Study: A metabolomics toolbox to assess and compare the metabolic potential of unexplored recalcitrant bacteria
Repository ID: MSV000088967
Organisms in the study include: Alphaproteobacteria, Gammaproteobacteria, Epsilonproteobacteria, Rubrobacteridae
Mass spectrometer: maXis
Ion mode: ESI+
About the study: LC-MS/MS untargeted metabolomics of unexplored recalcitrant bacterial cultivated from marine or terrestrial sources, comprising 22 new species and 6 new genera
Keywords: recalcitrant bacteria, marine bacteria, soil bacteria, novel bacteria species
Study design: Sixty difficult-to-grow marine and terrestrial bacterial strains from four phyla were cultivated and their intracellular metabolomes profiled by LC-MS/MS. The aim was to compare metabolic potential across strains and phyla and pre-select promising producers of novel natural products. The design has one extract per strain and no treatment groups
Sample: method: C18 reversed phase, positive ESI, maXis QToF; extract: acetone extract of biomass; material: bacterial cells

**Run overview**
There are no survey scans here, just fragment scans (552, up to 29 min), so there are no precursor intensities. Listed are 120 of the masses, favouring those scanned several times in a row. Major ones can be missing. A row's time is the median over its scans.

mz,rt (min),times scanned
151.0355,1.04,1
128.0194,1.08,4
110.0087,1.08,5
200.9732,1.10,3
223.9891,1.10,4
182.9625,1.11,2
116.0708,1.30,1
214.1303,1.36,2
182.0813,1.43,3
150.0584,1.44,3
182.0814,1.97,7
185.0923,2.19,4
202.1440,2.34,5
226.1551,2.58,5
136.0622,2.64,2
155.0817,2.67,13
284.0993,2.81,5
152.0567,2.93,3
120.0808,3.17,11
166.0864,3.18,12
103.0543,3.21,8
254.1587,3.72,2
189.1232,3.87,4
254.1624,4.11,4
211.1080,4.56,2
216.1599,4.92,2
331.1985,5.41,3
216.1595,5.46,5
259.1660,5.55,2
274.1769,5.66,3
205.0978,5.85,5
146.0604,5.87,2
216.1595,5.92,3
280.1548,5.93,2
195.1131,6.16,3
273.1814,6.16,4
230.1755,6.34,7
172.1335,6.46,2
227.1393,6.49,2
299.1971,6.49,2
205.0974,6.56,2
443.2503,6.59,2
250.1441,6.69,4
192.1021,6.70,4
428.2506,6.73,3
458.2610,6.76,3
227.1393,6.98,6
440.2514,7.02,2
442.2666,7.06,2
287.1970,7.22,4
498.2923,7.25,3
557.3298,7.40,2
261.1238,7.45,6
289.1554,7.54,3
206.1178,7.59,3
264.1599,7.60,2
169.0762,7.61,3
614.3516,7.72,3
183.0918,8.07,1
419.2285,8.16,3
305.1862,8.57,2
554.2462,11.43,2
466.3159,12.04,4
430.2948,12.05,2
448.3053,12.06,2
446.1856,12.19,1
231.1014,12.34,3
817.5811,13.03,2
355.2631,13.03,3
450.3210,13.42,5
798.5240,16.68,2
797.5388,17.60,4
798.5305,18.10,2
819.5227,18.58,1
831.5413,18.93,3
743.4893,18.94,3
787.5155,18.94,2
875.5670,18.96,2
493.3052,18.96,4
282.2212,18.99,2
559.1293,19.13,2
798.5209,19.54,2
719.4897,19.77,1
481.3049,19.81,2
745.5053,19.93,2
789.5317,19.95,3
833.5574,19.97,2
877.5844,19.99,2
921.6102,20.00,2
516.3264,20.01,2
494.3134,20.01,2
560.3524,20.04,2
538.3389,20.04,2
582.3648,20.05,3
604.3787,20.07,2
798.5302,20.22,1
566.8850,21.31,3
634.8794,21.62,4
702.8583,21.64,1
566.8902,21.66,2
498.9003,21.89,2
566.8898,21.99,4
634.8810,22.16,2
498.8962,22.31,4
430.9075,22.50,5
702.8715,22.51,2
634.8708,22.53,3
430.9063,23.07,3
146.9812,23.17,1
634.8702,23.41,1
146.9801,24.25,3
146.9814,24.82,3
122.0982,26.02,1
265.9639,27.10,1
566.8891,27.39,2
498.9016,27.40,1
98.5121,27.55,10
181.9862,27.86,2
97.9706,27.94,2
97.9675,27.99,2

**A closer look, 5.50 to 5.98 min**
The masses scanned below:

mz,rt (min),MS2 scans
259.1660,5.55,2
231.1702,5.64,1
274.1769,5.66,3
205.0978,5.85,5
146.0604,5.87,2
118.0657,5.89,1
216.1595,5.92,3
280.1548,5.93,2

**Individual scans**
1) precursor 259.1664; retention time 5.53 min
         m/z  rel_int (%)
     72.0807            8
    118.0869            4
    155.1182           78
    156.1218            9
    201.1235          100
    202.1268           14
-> C12H23N2O4+; most likely C12H22N2O4 as [M+H]+. No structure assigned. Confidence 1.00.
Possible structures for C12H22N2O4 [M+H]+ (probability):
38% CC(=O)CC(C)NCC(=O)NC(C(=O)O)C(C)C
62% other
Annotated peaks:
m/z 201.1235 C9H17N2O3+ (loss of C3H6O)
m/z 155.1182 C8H15N2O+ (loss of C4H8O3)
m/z 118.0869 C5H12NO2+ (loss of C7H11NO2)
m/z 72.0807 C4H10N+ (loss of C8H13NO4)

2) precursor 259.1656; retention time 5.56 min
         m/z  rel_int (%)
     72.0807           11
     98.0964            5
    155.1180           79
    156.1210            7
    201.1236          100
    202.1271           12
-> C12H23N2O4+; most likely C12H22N2O4 as [M+H]+. No structure assigned. Confidence 1.00.
Possible structures for C12H22N2O4 [M+H]+ (probability):
38% CC(=O)CC(C)NCC(=O)NC(C(=O)O)C(C)C
62% other
Annotated peaks:
m/z 201.1236 C9H17N2O3+ (loss of C3H6O)
m/z 155.1180 C8H15N2O+ (loss of C4H8O3)
m/z 98.0964 C6H12N+ (loss of C6H11NO4)
m/z 72.0807 C4H10N+ (loss of C8H13NO4)

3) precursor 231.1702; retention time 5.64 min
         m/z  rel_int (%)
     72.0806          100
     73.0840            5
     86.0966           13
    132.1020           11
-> C11H23N2O3+; most likely C11H22N2O3 as [M+H]+. No structure assigned. Confidence 1.00. Class: Carboxylic acids and derivatives.
Possible structures for C11H22N2O3 [M+H]+ (probability):
8% Valylleucine, CC(C)CC(NC(=O)C(N)C(C)C)C(=O)O
5% ValylIsoleucine, CCC(C)C(NC(=O)C(N)C(C)C)C(=O)O
87% other
Annotated peaks:
m/z 132.1020 C6H14NO2+ (loss of C5H9NO)
m/z 86.0966 C5H12N+ (loss of C6H11NO3)
m/z 72.0806 C4H10N+ (loss of C7H13NO3)

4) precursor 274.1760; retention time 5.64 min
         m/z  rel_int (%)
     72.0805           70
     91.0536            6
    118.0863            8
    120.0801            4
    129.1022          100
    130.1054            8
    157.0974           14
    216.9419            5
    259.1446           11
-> C12H24N3O4+; most likely C12H23N3O4 as [M+H]+. No structure assigned. Confidence 0.99.
Possible structures for C12H23N3O4 [M+H]+ (probability):
45% Gly-Val-Val, CC(C)C(NC(=O)C(NC(=O)CN)C(C)C)C(=O)O
5% Val-Gly-Val, CC(C)C(N)C(=O)NCC(=O)NC(C(=O)O)C(C)C
50% other
Annotated peaks:
m/z 157.0974 C7H13N2O2+ (loss of C5H11NO2)
m/z 129.1022 C6H13N2O+ (loss of C6H11NO3)
m/z 120.0801 C8H10N+
m/z 118.0863 C5H12NO2+ (loss of C7H12N2O2)
m/z 91.0536 C7H7+
m/z 72.0805 C4H10N+

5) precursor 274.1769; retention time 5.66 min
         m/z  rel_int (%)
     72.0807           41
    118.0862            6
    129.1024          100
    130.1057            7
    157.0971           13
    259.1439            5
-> C12H24N3O4+; most likely C12H23N3O4 as [M+H]+. No structure assigned. Confidence 1.00.
Possible structures for C12H23N3O4 [M+H]+ (probability):
45% Gly-Val-Val, CC(C)C(NC(=O)C(NC(=O)CN)C(C)C)C(=O)O
5% Val-Gly-Val, CC(C)C(N)C(=O)NCC(=O)NC(C(=O)O)C(C)C
50% other
Annotated peaks:
m/z 157.0971 C7H13N2O2+ (loss of C5H11NO2)
m/z 129.1024 C6H13N2O+ (loss of C6H11NO3)
m/z 118.0862 C5H12NO2+ (loss of C7H12N2O2)
m/z 72.0807 C4H10N+

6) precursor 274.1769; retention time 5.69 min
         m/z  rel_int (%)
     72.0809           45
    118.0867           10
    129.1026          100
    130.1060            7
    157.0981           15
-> C12H24N3O4+; most likely C12H23N3O4 as [M+H]+. No structure assigned. Confidence 1.00.
Possible structures for C12H23N3O4 [M+H]+ (probability):
45% Gly-Val-Val, CC(C)C(NC(=O)C(NC(=O)CN)C(C)C)C(=O)O
5% Val-Gly-Val, CC(C)C(N)C(=O)NCC(=O)NC(C(=O)O)C(C)C
50% other
Annotated peaks:
m/z 157.0981 C7H13N2O2+ (loss of C5H11NO2)
m/z 129.1026 C6H13N2O+ (loss of C6H11NO3)
m/z 118.0867 C5H12NO2+ (loss of C7H12N2O2)
m/z 72.0809 C4H10N+

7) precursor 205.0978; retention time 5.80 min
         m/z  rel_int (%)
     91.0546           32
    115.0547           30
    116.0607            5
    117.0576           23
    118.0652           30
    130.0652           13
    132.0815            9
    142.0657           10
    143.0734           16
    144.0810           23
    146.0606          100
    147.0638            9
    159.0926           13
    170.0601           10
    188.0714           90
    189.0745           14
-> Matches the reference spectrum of Tryptophan. Formula C11H12N2O2, ion [M+H]+, structure NC(Cc1c[nH]c2ccccc12)C(=O)O. A positional isomer or stereoisomer could give the same spectrum.
Annotated peaks:
m/z 188.0714 C11H10NO2+ (loss of NH3)
m/z 170.0601 C11H8NO+ (loss of H2O + NH3)
m/z 159.0926 C10H11N2+ tryptophan immonium
m/z 146.0606 C9H8NO+ (loss of C2H5NO)
m/z 144.0810 C10H10N+ (loss of CH3NO2)
m/z 142.0657 C10H8N+ (loss of CH5NO2)
m/z 132.0815 C9H10N+ (loss of C2H3NO2)
m/z 130.0652 C9H8N+ indolylmethyl (quinolinium)
m/z 118.0652 C8H8N+ (loss of C3H5NO2)
m/z 115.0547 C9H7+ (loss of C2H6N2O2)
m/z 91.0546 C7H7+ (loss of C4H6N2O2)

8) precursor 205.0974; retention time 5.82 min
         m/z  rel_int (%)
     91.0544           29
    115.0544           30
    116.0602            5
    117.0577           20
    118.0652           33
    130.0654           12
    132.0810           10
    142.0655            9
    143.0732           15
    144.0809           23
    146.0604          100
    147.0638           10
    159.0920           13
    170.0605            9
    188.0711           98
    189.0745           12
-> Level 2: Tryptophan | C11H12N2O2 | [M+H]+ | NC(Cc1c[nH]c2ccccc12)C(=O)O.
Annotated peaks:
m/z 188.0711 C11H10NO2+ (loss of NH3)
m/z 170.0605 C11H8NO+ (loss of H2O + NH3)
m/z 159.0920 C10H11N2+ tryptophan immonium
m/z 146.0604 C9H8NO+ (loss of C2H5NO)
m/z 144.0809 C10H10N+ (loss of CH3NO2)
m/z 142.0655 C10H8N+ (loss of CH5NO2)
m/z 132.0810 C9H10N+ (loss of C2H3NO2)
m/z 130.0654 C9H8N+ indolylmethyl (quinolinium)
m/z 118.0652 C8H8N+ (loss of C3H5NO2)
m/z 115.0544 C9H7+ (loss of C2H6N2O2)
m/z 91.0544 C7H7+ (loss of C4H6N2O2)

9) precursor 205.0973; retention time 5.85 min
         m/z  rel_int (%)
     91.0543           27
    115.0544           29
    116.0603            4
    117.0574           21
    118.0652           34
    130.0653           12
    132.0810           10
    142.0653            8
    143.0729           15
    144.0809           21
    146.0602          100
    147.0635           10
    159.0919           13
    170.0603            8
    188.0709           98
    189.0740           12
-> [M+H]+, C11H12N2O2, NC(Cc1c[nH]c2ccccc12)C(=O)O, Tryptophan [level 2].
Annotated peaks:
m/z 188.0709 C11H10NO2+ (loss of NH3)
m/z 170.0603 C11H8NO+ (loss of H2O + NH3)
m/z 159.0919 C10H11N2+ tryptophan immonium
m/z 146.0602 C9H8NO+ (loss of C2H5NO)
m/z 144.0809 C10H10N+ (loss of CH3NO2)
m/z 142.0653 C10H8N+ (loss of CH5NO2)
m/z 132.0810 C9H10N+ (loss of C2H3NO2)
m/z 130.0653 C9H8N+ indolylmethyl (quinolinium)
m/z 118.0652 C8H8N+ (loss of C3H5NO2)
m/z 115.0544 C9H7+ (loss of C2H6N2O2)
m/z 91.0543 C7H7+ (loss of C4H6N2O2)

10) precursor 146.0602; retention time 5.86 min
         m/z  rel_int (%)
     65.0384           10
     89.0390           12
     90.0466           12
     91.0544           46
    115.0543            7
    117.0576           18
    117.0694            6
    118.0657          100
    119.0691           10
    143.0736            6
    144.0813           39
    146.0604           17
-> Ion formula C9H8NO+; adduct and structure open. Confidence 1.00. Class: Indoles and derivatives. May be an in-source fragment.
Annotated peaks:
m/z 146.0604 C9H8NO+ (precursor)
m/z 118.0657 C8H8N+ (loss of CO)
m/z 91.0544 C7H7+ (loss of C2HNO)
m/z 89.0390 C7H5+ (loss of C2H3NO)
m/z 65.0384 C5H5+ (loss of C4H3NO)

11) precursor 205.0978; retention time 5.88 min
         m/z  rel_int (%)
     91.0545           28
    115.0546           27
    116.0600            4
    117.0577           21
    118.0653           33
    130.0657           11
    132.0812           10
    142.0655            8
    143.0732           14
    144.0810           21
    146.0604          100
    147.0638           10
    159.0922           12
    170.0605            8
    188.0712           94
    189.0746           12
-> Putatively Tryptophan (C11H12N2O2, [M+H]+): c1(CC(N)C(=O)O)c[nH]c2ccccc12 Regioisomers cannot be ruled out by MS2.
Annotated peaks:
m/z 188.0712 C11H10NO2+ (loss of NH3)
m/z 170.0605 C11H8NO+ (loss of H2O + NH3)
m/z 159.0922 C10H11N2+ tryptophan immonium
m/z 146.0604 C9H8NO+ (loss of C2H5NO)
m/z 144.0810 C10H10N+ (loss of CH3NO2)
m/z 142.0655 C10H8N+ (loss of CH5NO2)
m/z 132.0812 C9H10N+ (loss of C2H3NO2)
m/z 130.0657 C9H8N+ indolylmethyl (quinolinium)
m/z 118.0653 C8H8N+ (loss of C3H5NO2)
m/z 115.0546 C9H7+ (loss of C2H6N2O2)
m/z 91.0545 C7H7+ (loss of C4H6N2O2)

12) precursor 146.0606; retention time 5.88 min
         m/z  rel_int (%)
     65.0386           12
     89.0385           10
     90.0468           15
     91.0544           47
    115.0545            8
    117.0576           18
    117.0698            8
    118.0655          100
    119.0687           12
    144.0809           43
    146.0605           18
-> Ion formula C9H8NO+; adduct and structure open. May be an in-source fragment. Confidence 1.00.
Annotated peaks:
m/z 146.0605 C9H8NO+ (precursor)
m/z 118.0655 C8H8N+ (loss of CO)
m/z 91.0544 C7H7+ (loss of C2HNO)
m/z 89.0385 C7H5+ (loss of C2H3NO)
m/z 65.0386 C5H5+ (loss of C4H3NO)

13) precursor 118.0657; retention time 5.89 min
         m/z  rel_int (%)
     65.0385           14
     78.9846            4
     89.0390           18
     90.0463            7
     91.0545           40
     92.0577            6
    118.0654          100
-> Ion formula C8H8N+; adduct and structure open. Confidence 1.00.
Annotated peaks:
m/z 118.0654 C8H8N+ (precursor)
m/z 91.0545 C7H7+ (loss of HCN)
m/z 89.0390 C7H5+ (loss of CH3N)
m/z 65.0385 C5H5+ (loss of C3H3N)

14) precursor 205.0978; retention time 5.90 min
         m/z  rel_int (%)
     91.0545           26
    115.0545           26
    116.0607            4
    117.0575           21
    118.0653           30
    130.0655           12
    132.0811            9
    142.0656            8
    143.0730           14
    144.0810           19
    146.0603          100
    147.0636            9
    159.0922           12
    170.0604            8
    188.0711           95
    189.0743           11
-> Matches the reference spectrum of Tryptophan. Formula C11H12N2O2, ion [M+H]+, structure NC(Cc1c[nH]c2ccccc12)C(=O)O.
Annotated peaks:
m/z 188.0711 C11H10NO2+ (loss of NH3)
m/z 170.0604 C11H8NO+ (loss of H2O + NH3)
m/z 159.0922 C10H11N2+ tryptophan immonium
m/z 146.0603 C9H8NO+ (loss of C2H5NO)
m/z 144.0810 C10H10N+ (loss of CH3NO2)
m/z 142.0656 C10H8N+ (loss of CH5NO2)
m/z 132.0811 C9H10N+ (loss of C2H3NO2)
m/z 130.0655 C9H8N+ indolylmethyl (quinolinium)
m/z 118.0653 C8H8N+ (loss of C3H5NO2)
m/z 115.0545 C9H7+ (loss of C2H6N2O2)
m/z 91.0545 C7H7+ (loss of C4H6N2O2)

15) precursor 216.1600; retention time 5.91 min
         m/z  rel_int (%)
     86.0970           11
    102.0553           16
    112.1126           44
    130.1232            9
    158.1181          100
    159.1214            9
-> C11H22NO3+; most likely C11H21NO3 as [M+H]+. No structure assigned. Confidence 0.99. Class: Carboxylic acids and derivatives.
Possible structures for C11H21NO3 [M+H]+ (probability):
38% CCC(C)C(NC(C)CC(C)=O)C(=O)O
3% CC(=O)CC(C)NC(CC(C)C)C(=O)O
59% other
Annotated peaks:
m/z 158.1181 C8H16NO2+ (loss of C3H6O)
m/z 130.1232 C7H16NO+ (loss of C4H6O2)
m/z 112.1126 C7H14N+ (loss of C4H8O3)
m/z 102.0553 C4H8NO2+ (loss of C7H14O)
m/z 86.0970 C5H12N+ (loss of C6H10O3)

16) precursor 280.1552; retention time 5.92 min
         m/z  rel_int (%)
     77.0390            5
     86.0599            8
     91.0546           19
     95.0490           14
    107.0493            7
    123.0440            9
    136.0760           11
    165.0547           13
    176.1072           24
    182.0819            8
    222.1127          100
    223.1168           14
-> Ion formula C15H22NO4+; adduct and structure open. Confidence 0.98.
Annotated peaks:
m/z 222.1127 C12H16NO3+ (loss of C3H6O)
m/z 182.0819 C9H12NO3+ (loss of C6H10O)
m/z 176.1072 C11H14NO+ (loss of C4H8O3)
m/z 165.0547 C9H9O3+ (loss of C6H13NO)
m/z 136.0760 C8H10NO+ (loss of C7H12O3)
m/z 123.0440 C7H7O2+ (loss of C8H15NO2)
m/z 107.0493 C7H7O+ (loss of C8H15NO3)
m/z 95.0490 C6H7O+ (loss of C9H15NO3)
m/z 91.0546 C7H7+ (loss of C8H15NO4)
m/z 86.0599 C4H8NO+ (loss of C11H14O3)
m/z 77.0390 C6H5+

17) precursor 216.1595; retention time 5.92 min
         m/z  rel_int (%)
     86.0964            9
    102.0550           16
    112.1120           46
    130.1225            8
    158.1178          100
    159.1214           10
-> C11H22NO3+; most likely C11H21NO3 as [M+H]+. No structure assigned. Confidence 0.99.
Possible structures for C11H21NO3 [M+H]+ (probability):
38% CCC(C)C(NC(C)CC(C)=O)C(=O)O
3% CC(=O)CC(C)NC(CC(C)C)C(=O)O
59% other
Annotated peaks:
m/z 158.1178 C8H16NO2+ (loss of C3H6O)
m/z 130.1225 C7H16NO+ (loss of C4H6O2)
m/z 112.1120 C7H14N+ (loss of C4H8O3)
m/z 102.0550 C4H8NO2+ (loss of C7H14O)
m/z 86.0964 C5H12N+ (loss of C6H10O3)

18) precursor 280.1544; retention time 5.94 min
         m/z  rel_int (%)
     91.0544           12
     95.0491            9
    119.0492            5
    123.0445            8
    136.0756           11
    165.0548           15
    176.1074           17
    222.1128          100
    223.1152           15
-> Ion formula C15H22NO4+; adduct and structure open. Confidence 0.98.
Annotated peaks:
m/z 222.1128 C12H16NO3+ (loss of C3H6O)
m/z 176.1074 C11H14NO+ (loss of C4H8O3)
m/z 165.0548 C9H9O3+ (loss of C6H13NO)
m/z 136.0756 C8H10NO+ (loss of C7H12O3)
m/z 123.0445 C7H7O2+ (loss of C8H15NO2)
m/z 119.0492 C8H7O+ (loss of C7H15NO3)
m/z 95.0491 C6H7O+ (loss of C9H15NO3)
m/z 91.0544 C7H7+ (loss of C8H15NO4)

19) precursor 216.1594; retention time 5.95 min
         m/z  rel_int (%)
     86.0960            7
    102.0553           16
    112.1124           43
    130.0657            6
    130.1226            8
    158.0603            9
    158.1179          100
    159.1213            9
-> C11H22NO3+; most likely C11H21NO3 as [M+H]+. No structure assigned. Confidence 0.99.
Possible structures for C11H21NO3 [M+H]+ (probability):
38% CCC(C)C(NC(C)CC(C)=O)C(=O)O
3% CC(=O)CC(C)NC(CC(C)C)C(=O)O
59% other
Annotated peaks:
m/z 158.1179 C8H16NO2+ (loss of C3H6O)
m/z 130.1226 C7H16NO+ (loss of C4H6O2)
m/z 112.1124 C7H14N+ (loss of C4H8O3)
m/z 102.0553 C4H8NO2+ (loss of C7H14O)
m/z 86.0960 C5H12N+ (loss of C6H10O3)

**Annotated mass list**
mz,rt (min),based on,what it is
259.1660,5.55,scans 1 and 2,probably C12H22N2O4 [M+H]+
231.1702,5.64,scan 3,probably C11H22N2O3 [M+H]+
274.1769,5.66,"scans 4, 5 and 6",probably C12H23N3O4 [M+H]+
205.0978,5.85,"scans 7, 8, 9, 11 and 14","putatively Tryptophan, C11H12N2O2 [M+H]+"
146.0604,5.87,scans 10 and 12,C9H8NO+
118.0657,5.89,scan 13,C8H8N+
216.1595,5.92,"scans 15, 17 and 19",probably C11H21NO3 [M+H]+
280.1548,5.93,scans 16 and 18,C15H22NO4+